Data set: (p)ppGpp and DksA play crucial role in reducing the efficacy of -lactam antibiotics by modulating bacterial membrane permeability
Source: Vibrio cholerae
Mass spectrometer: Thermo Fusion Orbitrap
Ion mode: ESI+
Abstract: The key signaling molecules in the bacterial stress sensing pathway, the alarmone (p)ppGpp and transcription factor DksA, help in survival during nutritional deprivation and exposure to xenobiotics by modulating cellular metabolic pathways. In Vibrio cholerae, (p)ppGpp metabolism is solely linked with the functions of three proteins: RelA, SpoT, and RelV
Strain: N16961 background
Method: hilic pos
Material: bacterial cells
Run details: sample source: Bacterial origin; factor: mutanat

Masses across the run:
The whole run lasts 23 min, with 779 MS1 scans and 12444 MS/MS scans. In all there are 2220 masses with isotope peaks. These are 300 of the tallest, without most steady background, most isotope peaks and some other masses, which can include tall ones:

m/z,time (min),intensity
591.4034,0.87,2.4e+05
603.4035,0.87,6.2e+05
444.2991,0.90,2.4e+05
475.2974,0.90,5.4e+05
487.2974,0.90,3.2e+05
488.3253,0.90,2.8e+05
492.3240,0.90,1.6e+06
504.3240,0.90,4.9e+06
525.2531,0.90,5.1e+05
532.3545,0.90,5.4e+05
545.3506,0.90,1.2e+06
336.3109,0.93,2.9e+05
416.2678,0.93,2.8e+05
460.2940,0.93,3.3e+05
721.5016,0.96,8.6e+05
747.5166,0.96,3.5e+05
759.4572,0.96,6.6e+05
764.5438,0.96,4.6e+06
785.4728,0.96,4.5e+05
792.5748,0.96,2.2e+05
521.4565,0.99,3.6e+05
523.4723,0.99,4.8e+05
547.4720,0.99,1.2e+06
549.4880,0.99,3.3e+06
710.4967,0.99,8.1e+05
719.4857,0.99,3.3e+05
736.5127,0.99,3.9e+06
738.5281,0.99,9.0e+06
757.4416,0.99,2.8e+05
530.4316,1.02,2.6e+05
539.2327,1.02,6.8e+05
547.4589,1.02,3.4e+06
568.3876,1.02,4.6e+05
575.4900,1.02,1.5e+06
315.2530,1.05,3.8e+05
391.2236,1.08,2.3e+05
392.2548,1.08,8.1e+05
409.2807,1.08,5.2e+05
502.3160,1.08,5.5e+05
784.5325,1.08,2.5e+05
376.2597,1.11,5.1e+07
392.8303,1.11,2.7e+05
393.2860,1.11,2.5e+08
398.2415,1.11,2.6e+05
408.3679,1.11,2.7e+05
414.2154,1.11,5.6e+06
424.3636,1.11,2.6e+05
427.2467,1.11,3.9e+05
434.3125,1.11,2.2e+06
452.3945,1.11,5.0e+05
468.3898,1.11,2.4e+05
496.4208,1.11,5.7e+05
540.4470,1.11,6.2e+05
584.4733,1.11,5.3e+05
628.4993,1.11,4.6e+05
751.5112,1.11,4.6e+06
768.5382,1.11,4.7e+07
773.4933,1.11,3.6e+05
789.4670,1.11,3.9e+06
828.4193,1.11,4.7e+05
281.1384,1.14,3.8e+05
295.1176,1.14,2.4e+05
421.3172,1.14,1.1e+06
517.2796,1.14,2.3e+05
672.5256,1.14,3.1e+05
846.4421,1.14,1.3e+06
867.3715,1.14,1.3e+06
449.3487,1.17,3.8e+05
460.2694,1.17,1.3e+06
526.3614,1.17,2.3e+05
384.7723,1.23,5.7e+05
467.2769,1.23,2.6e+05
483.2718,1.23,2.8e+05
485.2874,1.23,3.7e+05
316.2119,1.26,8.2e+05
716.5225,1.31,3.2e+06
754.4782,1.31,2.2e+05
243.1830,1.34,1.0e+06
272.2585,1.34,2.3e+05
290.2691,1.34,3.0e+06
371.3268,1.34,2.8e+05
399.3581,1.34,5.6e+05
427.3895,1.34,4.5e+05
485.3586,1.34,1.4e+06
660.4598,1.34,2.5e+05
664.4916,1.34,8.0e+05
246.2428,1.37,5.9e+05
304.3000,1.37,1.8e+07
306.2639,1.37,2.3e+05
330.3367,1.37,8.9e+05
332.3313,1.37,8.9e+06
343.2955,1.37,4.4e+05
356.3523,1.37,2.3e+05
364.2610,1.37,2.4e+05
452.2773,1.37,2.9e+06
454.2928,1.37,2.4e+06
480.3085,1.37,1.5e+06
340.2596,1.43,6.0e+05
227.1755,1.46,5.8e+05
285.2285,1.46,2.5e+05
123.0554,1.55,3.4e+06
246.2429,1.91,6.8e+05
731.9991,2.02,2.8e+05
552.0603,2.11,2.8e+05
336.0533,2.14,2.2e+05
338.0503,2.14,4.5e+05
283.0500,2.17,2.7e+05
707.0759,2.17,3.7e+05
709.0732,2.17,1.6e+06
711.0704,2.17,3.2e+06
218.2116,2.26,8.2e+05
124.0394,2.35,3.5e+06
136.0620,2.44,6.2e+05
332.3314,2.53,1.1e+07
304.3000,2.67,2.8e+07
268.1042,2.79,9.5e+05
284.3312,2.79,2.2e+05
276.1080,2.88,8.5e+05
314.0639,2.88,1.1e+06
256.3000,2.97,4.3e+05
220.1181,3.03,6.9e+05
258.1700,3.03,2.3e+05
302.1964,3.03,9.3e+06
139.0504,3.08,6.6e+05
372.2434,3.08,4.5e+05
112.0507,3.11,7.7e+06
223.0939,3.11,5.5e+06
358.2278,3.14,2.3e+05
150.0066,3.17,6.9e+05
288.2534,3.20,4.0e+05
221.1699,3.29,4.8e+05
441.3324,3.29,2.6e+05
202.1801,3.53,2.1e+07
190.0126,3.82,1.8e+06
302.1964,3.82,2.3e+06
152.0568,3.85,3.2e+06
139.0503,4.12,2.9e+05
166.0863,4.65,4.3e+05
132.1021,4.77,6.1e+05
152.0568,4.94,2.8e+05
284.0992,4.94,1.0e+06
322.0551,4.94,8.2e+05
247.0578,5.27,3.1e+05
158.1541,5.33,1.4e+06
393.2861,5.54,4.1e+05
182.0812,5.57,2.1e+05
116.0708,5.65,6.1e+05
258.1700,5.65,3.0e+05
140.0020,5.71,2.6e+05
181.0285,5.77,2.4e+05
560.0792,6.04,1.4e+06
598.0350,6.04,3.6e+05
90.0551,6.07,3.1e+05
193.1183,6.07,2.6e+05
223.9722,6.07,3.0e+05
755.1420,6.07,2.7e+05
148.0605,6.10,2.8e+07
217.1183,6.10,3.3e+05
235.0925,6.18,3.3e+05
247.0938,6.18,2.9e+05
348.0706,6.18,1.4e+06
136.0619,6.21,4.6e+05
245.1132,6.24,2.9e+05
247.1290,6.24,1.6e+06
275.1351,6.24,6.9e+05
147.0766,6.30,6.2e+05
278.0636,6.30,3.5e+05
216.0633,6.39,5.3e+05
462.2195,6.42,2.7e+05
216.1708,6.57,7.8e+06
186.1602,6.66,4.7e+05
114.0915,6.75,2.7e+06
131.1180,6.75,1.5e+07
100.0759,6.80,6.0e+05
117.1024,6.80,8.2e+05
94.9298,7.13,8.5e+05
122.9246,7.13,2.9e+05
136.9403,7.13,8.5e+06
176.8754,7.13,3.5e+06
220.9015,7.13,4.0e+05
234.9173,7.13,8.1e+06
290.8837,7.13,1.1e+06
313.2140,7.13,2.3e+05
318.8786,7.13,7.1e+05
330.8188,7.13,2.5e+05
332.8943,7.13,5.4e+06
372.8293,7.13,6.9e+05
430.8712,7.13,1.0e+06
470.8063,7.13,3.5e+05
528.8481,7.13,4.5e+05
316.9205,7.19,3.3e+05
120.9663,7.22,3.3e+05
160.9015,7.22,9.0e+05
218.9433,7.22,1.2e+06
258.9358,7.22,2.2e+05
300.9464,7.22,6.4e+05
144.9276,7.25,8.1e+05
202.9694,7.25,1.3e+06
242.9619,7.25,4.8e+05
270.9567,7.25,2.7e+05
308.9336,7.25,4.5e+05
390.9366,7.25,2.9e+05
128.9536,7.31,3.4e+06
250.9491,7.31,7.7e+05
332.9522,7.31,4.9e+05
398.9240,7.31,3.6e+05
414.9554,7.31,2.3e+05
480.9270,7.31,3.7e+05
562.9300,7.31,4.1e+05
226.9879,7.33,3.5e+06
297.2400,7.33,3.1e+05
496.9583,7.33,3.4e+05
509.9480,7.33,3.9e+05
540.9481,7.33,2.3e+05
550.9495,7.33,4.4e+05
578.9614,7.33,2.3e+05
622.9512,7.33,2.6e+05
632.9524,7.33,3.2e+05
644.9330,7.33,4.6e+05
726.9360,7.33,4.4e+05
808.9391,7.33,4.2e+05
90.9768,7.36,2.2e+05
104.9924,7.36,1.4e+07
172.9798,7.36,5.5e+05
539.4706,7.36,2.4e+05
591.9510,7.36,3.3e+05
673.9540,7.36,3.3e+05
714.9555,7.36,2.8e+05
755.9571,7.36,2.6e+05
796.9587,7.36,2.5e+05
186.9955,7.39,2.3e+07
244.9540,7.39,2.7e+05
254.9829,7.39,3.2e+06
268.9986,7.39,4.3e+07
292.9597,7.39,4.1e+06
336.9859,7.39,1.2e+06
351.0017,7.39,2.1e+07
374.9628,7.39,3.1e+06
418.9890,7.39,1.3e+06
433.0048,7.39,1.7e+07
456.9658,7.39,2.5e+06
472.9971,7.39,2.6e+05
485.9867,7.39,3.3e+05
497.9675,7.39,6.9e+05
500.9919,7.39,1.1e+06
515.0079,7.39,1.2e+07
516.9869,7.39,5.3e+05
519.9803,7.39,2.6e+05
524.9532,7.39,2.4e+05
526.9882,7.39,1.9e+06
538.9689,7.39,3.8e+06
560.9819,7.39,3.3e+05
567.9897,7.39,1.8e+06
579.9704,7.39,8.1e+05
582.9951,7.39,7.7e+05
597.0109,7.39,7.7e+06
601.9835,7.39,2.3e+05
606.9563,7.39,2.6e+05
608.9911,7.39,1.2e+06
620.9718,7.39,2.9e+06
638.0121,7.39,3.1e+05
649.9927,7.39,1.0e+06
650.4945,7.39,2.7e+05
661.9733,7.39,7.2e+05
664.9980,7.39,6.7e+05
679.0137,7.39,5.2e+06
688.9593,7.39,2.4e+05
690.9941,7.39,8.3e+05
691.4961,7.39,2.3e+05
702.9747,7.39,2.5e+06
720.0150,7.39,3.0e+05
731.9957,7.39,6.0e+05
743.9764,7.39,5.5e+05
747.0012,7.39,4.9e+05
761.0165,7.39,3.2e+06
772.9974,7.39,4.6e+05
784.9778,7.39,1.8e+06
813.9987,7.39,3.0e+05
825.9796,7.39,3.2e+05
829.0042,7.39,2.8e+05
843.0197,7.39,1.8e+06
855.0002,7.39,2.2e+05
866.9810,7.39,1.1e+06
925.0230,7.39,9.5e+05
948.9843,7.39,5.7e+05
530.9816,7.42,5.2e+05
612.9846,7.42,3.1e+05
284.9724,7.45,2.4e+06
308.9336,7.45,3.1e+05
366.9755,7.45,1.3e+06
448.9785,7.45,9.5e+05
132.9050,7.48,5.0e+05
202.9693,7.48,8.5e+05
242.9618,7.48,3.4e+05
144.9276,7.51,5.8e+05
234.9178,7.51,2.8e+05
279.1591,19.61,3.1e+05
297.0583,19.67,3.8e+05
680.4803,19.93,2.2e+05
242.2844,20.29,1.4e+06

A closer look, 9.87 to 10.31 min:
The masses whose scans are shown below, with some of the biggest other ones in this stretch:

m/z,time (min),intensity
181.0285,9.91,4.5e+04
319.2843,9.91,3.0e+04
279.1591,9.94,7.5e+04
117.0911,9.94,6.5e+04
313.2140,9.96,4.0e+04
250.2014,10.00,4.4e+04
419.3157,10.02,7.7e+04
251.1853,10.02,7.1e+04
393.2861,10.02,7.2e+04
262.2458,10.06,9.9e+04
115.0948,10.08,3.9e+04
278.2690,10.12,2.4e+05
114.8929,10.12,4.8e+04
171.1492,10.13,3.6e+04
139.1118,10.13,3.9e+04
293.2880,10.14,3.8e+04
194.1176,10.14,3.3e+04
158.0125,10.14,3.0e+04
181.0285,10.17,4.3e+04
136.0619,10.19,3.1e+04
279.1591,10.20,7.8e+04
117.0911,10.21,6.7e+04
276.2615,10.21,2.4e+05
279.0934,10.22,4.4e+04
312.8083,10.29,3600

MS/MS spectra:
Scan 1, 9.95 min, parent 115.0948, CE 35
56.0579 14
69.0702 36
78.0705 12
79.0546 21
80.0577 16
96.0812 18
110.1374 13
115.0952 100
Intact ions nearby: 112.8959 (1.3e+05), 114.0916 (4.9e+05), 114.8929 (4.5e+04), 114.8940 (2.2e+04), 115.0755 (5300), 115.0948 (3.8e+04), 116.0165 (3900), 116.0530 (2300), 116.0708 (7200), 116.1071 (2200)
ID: Tentatively Caprolactam, OC1=NCCCCC1 (C6H11NO, [M+H]+). The selected precursor is its M+1 isotope peak. (p = 0.68) The spectrum may be mixed.

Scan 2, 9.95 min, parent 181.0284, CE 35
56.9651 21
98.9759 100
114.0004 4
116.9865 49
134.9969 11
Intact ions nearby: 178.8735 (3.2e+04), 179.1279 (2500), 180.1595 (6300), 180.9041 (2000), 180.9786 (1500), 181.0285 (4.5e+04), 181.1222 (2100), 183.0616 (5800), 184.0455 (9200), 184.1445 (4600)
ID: Reads as inorganic or metal-containing ion. (p = 0.80)

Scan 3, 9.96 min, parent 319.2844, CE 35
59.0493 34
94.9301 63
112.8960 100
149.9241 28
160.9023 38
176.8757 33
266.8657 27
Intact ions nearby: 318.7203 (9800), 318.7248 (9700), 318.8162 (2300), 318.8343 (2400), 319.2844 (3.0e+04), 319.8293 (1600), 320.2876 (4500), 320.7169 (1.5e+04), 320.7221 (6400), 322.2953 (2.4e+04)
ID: Ion formula probably C18H39O4+. Another ion of the same compound would help confirm this. Much of the strong signal is not assigned to this ion.

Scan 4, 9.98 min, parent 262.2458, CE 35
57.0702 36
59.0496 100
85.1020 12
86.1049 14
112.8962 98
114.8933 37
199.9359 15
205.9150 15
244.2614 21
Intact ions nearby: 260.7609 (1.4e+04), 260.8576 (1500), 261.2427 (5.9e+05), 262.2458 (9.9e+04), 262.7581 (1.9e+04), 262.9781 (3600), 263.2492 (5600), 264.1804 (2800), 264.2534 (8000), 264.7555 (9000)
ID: Composition C15H33O3+; not identified further. The selected precursor is its M+1 isotope peak.

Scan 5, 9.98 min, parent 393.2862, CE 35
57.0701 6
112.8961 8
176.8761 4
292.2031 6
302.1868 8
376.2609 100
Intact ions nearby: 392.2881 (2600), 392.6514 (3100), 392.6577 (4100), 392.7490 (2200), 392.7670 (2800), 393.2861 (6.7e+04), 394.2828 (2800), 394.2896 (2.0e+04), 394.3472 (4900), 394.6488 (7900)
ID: Tentatively CC(C)(C)C(=O)Nc1cc(NC(=O)C(C)(C)C)cc(NC(=O)C(C)(C)C)c1 or a related isomer (C21H33N3O3, [M+NH4]+). (p = 0.51). Likely class: Benzene and substituted derivatives.
Chance of each structure for C21H33N3O3 [M+NH4]+:
CC(C)(C)C(=O)Nc1cc(NC(=O)C(C)(C)C)cc(NC(=O)C(C)(C)C)c1 43%
something else 57%
Peak assignments:
376.2609 = C21H34N3O3+
292.2031 = C16H26N3O2+
57.0701 = C4H9+

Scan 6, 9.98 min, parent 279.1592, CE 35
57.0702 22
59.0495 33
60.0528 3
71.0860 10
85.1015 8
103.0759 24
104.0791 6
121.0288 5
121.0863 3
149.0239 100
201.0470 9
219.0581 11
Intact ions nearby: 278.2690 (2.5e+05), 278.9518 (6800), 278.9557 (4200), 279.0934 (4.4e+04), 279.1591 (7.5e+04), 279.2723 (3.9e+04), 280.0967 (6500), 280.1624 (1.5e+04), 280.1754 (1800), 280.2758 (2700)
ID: Tentative formulas, best first: C16H23O4+ 0.88. If right, neutral C16H22O4, [M+H]+. If C16H23O4+: assigned product ions: 149.0239 C8H5O3+, 121.0288 C7H5O2+, 103.0759 C5H11O2+, 85.1015 C6H13+, 71.0860 C5H11+, 59.0495 C3H7O+, 57.0702 C4H9+. The spectrum may be mixed.

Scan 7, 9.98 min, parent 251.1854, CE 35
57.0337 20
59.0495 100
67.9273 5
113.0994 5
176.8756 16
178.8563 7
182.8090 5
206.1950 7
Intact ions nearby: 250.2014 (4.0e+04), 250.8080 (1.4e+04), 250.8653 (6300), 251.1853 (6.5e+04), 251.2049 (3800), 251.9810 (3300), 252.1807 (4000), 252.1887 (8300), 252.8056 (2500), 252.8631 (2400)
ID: Tentatively Tetrapropylene glycol, CC(O)COC(C)COC(C)COC(C)CO (C12H26O5, [M+H]+). This scan alone may not settle the call. (p = 0.59).
Chance of each structure for C12H26O5 [M+H]+:
Tetrapropylene glycol, CC(O)COC(C)COC(C)COC(C)CO 59%
CC(O)COC(C)COCC(C)OCC(C)O 4%
something else 37%
Peak assignments:
59.0495 = C3H7O+
57.0337 = C3H5O+

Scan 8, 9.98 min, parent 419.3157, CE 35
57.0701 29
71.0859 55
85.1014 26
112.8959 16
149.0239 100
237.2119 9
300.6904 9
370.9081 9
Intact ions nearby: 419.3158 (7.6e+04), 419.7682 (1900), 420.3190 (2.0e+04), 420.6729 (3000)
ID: Tentative formulas, best first: C26H43O4+ 0.81. If C26H43O4+: fragments: 149.0239 C8H5O3+, 85.1014 C6H13+, 71.0859 C5H11+, 57.0701 C4H9+.

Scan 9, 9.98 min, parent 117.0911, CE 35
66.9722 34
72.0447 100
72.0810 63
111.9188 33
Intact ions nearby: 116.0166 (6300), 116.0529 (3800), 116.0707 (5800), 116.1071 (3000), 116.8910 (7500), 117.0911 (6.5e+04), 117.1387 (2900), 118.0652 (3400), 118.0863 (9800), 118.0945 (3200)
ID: C6H13O2+; most likely C6H12O2 as [M+H]+. No structure assigned. Much of the strong signal is not assigned to this ion.

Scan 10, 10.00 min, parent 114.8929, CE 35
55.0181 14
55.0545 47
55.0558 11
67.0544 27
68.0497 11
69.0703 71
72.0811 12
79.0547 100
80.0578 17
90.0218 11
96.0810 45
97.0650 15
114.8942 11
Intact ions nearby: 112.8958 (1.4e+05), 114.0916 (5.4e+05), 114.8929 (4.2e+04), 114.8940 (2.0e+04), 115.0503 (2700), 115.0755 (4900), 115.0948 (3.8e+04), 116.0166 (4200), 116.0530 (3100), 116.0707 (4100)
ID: No confident match or formula. The spectrum may be mixed.

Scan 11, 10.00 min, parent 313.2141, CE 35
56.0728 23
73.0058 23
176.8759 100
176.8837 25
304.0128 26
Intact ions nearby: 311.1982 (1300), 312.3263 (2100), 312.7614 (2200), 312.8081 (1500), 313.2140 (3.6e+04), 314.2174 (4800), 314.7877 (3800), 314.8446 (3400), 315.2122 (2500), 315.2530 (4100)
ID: Composition C16H34KO3+; not identified further. Another ion of the same compound would help confirm this. Much of the strong signal is not assigned to this ion.

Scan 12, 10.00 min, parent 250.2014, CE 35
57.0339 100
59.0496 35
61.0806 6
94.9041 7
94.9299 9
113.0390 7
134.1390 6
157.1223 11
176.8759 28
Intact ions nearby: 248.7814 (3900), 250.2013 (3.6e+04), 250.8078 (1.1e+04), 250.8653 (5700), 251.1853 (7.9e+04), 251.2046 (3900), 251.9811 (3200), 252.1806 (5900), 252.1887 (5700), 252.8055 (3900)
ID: Ion formula probably C12H28NO4+. (p = 0.67).
Chance of each structure for C12H24O4 [M+NH4]+:
C=CCOCC(C)OCC(C)OCC(C)O 31%
2-[2-(2-prop-2-enoxypropoxy)propoxy]propan-1-ol, C=CCOC(C)COC(C)COC(C)CO 5%
something else 64%
Peak assignments:
157.1223 = C9H17O2+
59.0496 = C3H7O+
57.0339 = C3H5O+

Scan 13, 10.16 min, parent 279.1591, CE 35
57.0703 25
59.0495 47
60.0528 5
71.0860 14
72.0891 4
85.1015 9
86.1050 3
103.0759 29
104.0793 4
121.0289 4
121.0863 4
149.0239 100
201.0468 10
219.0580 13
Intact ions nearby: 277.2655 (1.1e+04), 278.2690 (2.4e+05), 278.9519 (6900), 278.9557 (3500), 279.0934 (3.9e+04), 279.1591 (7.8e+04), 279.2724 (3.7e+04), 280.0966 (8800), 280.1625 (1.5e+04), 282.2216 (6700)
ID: C16H23O4+; most likely C16H22O4 as [M+H]+. No structure assigned. (p = 0.76) Likely class: Benzene and substituted derivatives. The spectrum may be mixed.
Chance of each structure for C16H22O4 [M+H]+:
Octyl hydrogen phthalate, CCCCCCCCOC(=O)c1ccccc1C(=O)O 21%
Diisobutyl phthalate, CC(C)COC(=O)c1ccccc1C(=O)OCC(C)C 8%
Dibutyl phthalate, CCCCOC(=O)c1ccccc1C(=O)OCCCC 5%
something else 66%
Peak assignments:
149.0239 = C8H5O3+
103.0759 = C5H11O2+
85.1015 = C6H13+
71.0860 = C5H11+
59.0495 = C3H7O+
57.0703 = C4H9+

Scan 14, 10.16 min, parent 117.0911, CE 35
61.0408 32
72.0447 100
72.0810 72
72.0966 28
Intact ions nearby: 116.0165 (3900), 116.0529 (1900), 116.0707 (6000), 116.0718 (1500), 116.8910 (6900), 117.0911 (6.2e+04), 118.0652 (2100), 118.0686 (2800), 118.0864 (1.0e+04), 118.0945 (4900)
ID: C6H13O2+; most likely C6H12O2 as [M+H]+. No structure assigned. Much of the strong signal is not assigned to this ion.

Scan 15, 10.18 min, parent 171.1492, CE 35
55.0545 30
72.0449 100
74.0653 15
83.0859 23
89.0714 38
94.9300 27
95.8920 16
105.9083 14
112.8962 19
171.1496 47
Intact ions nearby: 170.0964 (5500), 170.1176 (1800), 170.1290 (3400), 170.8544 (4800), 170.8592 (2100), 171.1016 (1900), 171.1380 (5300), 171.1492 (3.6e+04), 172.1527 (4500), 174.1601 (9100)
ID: Tentatively 3-Cyclohexyl-1,1-dimethylurea, CN(C)C(=O)NC1CCCCC1 (C9H18N2O, [M+H]+). (p = 0.60).
Chance of each structure for C9H18N2O [M+H]+:
3-Cyclohexyl-1,1-dimethylurea, CN(C)C(=O)NC1CCCCC1 60%
N,N,4,4,6-pentamethyl-5,6-dihydro-1,3-oxazin-2-amine, CC1CC(C)(C)N=C(N(C)C)O1 5%
something else 35%
Peak assignments:
171.1496 = precursor
89.0714 = C3H9N2O+
83.0859 = C6H11+
72.0449 = C3H6NO+
55.0545 = C4H7+

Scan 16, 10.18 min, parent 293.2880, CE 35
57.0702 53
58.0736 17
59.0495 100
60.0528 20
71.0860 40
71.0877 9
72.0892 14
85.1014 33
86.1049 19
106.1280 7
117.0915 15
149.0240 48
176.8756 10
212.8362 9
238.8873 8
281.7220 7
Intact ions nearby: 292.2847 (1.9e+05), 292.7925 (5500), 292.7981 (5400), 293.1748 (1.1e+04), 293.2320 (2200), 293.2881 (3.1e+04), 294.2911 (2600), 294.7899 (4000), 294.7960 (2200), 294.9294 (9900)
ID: C16H38NO3+; most likely C16H34O3 as [M+NH4]+. No structure assigned. The selected precursor is its M+1 isotope peak. (p = 0.89)

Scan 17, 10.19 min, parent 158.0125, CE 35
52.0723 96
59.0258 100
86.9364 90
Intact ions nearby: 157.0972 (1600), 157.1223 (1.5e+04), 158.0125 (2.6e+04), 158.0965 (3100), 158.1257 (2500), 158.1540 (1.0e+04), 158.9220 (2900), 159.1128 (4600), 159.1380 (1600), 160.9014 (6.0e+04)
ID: Reads as inorganic or metal-containing ion. This scan alone may not settle the call. (p = 0.78)

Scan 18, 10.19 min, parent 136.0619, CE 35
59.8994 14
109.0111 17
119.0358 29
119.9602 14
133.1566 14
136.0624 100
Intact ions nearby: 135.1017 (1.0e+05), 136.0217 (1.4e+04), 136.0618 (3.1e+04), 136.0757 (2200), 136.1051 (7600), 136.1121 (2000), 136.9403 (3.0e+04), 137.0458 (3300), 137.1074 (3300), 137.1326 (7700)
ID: Composition C5H6N5+; not identified further.

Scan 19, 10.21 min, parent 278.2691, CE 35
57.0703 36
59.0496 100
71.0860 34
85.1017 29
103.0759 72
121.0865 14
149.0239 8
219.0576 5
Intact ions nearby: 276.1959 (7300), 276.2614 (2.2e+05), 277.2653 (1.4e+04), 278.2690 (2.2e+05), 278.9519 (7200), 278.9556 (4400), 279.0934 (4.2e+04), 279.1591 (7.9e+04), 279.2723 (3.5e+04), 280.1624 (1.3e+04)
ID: Tentatively 1-[2-(2-methoxyethoxy)ethoxy]decane, CCCCCCCCCCOCCOCCOC or a related isomer (C15H32O3, [M+NH4]+). (p = 0.52).
Peak assignments:
121.0865 = C5H13O3+
103.0759 = C5H11O2+
85.1017 = C6H13+
71.0860 = C5H11+
59.0496 = C3H7O+
57.0703 = C4H9+

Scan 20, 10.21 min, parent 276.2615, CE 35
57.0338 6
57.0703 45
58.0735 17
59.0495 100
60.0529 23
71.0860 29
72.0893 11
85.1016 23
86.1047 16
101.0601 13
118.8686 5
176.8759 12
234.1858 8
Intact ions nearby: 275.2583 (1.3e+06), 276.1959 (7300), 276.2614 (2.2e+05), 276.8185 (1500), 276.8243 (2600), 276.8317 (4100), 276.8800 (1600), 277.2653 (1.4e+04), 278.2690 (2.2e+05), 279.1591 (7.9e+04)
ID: C16H35O3+; most likely C16H34O3 as [M+H]+. No structure assigned. The selected precursor is its M+1 isotope peak. (p = 0.92)

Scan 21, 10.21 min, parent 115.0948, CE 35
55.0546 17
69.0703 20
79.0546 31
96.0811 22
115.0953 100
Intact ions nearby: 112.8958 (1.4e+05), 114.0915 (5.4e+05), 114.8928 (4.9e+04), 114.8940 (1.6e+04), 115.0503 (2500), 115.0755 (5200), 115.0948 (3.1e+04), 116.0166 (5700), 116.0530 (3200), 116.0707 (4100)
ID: Tentatively Caprolactam, OC1=NCCCCC1 (C6H11NO, [M+H]+). The selected precursor is its M+1 isotope peak. (p = 0.67) The spectrum may be mixed.

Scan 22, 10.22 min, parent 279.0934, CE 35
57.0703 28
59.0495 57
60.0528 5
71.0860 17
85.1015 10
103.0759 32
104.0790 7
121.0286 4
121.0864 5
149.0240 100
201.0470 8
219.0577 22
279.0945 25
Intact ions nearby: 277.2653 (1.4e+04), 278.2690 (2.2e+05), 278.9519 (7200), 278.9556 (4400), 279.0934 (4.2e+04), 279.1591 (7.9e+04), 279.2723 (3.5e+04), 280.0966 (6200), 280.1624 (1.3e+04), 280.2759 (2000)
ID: Ion formula probably C18H16OP+. Much of the strong signal is not assigned to this ion. The spectrum may be mixed.

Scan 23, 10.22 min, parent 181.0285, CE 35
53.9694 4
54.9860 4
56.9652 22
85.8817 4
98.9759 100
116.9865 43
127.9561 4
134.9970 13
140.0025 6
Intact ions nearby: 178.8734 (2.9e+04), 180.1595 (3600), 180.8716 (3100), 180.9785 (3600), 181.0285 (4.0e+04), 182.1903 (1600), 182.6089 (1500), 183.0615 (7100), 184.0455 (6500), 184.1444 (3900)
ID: Reads as inorganic or metal-containing ion. (p = 0.80)

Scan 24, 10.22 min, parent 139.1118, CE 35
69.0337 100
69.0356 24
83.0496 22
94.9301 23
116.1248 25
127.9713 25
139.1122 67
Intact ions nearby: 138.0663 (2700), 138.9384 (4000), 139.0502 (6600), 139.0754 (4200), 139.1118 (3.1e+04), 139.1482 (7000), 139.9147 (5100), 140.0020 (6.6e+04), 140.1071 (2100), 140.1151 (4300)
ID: Tentatively Isophorone, CC1=CC(=O)CC(C)(C)C1 or a related isomer (C9H14O, [M+H]+). This scan alone may not settle the call. (p = 0.52).
Chance of each structure for C9H14O [M+H]+:
Isophorone, CC1=CC(=O)CC(C)(C)C1 48%
3,4,5-trimethylcyclohex-2-en-1-one, CC1=CC(=O)CC(C)C1C 6%
4-ethyl-3,4-dimethylcyclopent-2-en-1-one, CCC1(C)CC(=O)C=C1C 5%
5-ethyl-3-methylcyclohex-2-en-1-one, CCC1CC(=O)C=C(C)C1 3%
something else 38%
Peak assignments:
139.1122 = precursor
83.0496 = C5H7O+
69.0337 = C4H5O+

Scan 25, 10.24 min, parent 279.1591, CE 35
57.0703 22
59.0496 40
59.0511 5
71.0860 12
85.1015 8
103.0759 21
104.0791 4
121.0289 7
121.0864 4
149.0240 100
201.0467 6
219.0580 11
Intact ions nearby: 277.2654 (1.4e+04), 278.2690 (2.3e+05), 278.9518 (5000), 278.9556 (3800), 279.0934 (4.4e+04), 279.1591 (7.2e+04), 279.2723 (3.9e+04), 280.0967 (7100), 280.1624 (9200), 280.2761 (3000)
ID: C16H23O4+; most likely C16H22O4 as [M+H]+. No structure assigned. (p = 0.78) Likely class: Benzene and substituted derivatives. The spectrum may be mixed.
Peak assignments:
149.0240 = C8H5O3+
121.0289 = C7H5O2+
103.0759 = C5H11O2+
85.1015 = C6H13+
71.0860 = C5H11+
59.0496 = C3H7O+
57.0703 = C4H9+

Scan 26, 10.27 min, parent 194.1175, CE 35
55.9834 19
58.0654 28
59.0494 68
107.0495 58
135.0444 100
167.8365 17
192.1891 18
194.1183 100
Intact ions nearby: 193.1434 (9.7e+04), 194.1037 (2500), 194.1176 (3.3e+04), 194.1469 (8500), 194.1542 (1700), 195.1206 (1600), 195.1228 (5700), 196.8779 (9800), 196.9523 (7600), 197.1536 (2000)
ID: Composition C11H16NO2+; not identified further. (p = 1.00).
Peak assignments:
194.1183 = precursor
135.0444 = C8H7O2+
107.0495 = C7H7O+
59.0494 = C3H7O+
58.0654 = C3H8N+

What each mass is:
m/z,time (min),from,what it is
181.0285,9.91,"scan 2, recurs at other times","probably an inorganic or metal-containing ion (perhaps background, or a peak's tail)"
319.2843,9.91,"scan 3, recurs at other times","tentatively C18H39O4+ (the spectrum may be mixed) (perhaps background, or a peak's tail)"
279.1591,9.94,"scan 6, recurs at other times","not assigned (perhaps background, or a peak's tail)"
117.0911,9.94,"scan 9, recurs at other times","probably C6H12O2 [M+H]+ (the spectrum may be mixed) (perhaps background, or a peak's tail)"
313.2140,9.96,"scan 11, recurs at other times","probably C16H34KO3+ (the spectrum may be mixed) (perhaps background, or a peak's tail)"
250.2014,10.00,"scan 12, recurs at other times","tentatively C12H28NO4+ (perhaps background, or a peak's tail)"
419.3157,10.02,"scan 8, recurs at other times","not assigned (perhaps background, or a peak's tail)"
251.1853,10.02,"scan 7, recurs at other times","tentatively Tetrapropylene glycol, C12H26O5 [M+H]+, usually a lab contaminant (perhaps background, or a peak's tail)"
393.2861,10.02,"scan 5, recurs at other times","tentatively CC(C)(C)C(=O)Nc1cc(NC(=O)C(C)(C)C)cc(NC(=O)C(C)(C)C)c1 or an isomer, C21H33N3O3 [M+NH4]+, usually a lab contaminant (perhaps background, or a peak's tail)"
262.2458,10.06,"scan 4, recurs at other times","perhaps an isotope peak of C15H33O3+ (perhaps background, or a peak's tail)"
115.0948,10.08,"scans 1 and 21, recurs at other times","perhaps an isotope peak of C6H12NO+ (perhaps background, or a peak's tail)"
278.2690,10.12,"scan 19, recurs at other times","tentatively 1-[2-(2-methoxyethoxy)ethoxy]decane or an isomer, C15H32O3 [M+NH4]+, usually a lab contaminant (perhaps background, or a peak's tail)"
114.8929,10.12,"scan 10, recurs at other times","not assigned (perhaps background, or a peak's tail)"
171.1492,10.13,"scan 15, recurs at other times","tentatively 3-Cyclohexyl-1,1-dimethylurea, C9H18N2O [M+H]+ (perhaps background, or a peak's tail)"
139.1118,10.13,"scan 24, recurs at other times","tentatively Isophorone or an isomer, C9H14O [M+H]+ (perhaps background, or a peak's tail)"
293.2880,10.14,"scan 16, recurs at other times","perhaps an isotope peak of C16H38NO3+ (perhaps background, or a peak's tail)"
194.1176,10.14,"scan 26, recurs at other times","C11H16NO2+ (perhaps background, or a peak's tail)"
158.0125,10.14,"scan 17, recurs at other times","probably an inorganic or metal-containing ion (perhaps background, or a peak's tail)"
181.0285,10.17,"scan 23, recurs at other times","probably an inorganic or metal-containing ion (perhaps background, or a peak's tail)"
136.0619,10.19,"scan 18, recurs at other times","probably C5H6N5+ (perhaps background, or a peak's tail)"
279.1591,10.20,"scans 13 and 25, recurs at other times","probably C16H22O4 [M+H]+ (the spectrum may be mixed) (perhaps background, or a peak's tail)"
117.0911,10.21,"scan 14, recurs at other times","probably C6H12O2 [M+H]+ (the spectrum may be mixed) (perhaps background, or a peak's tail)"
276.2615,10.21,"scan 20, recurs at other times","perhaps an isotope peak of C16H35O3+ (perhaps background, or a peak's tail)"
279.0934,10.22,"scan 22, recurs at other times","tentatively C18H16OP+ (the spectrum may be mixed) (perhaps background, or a peak's tail)"
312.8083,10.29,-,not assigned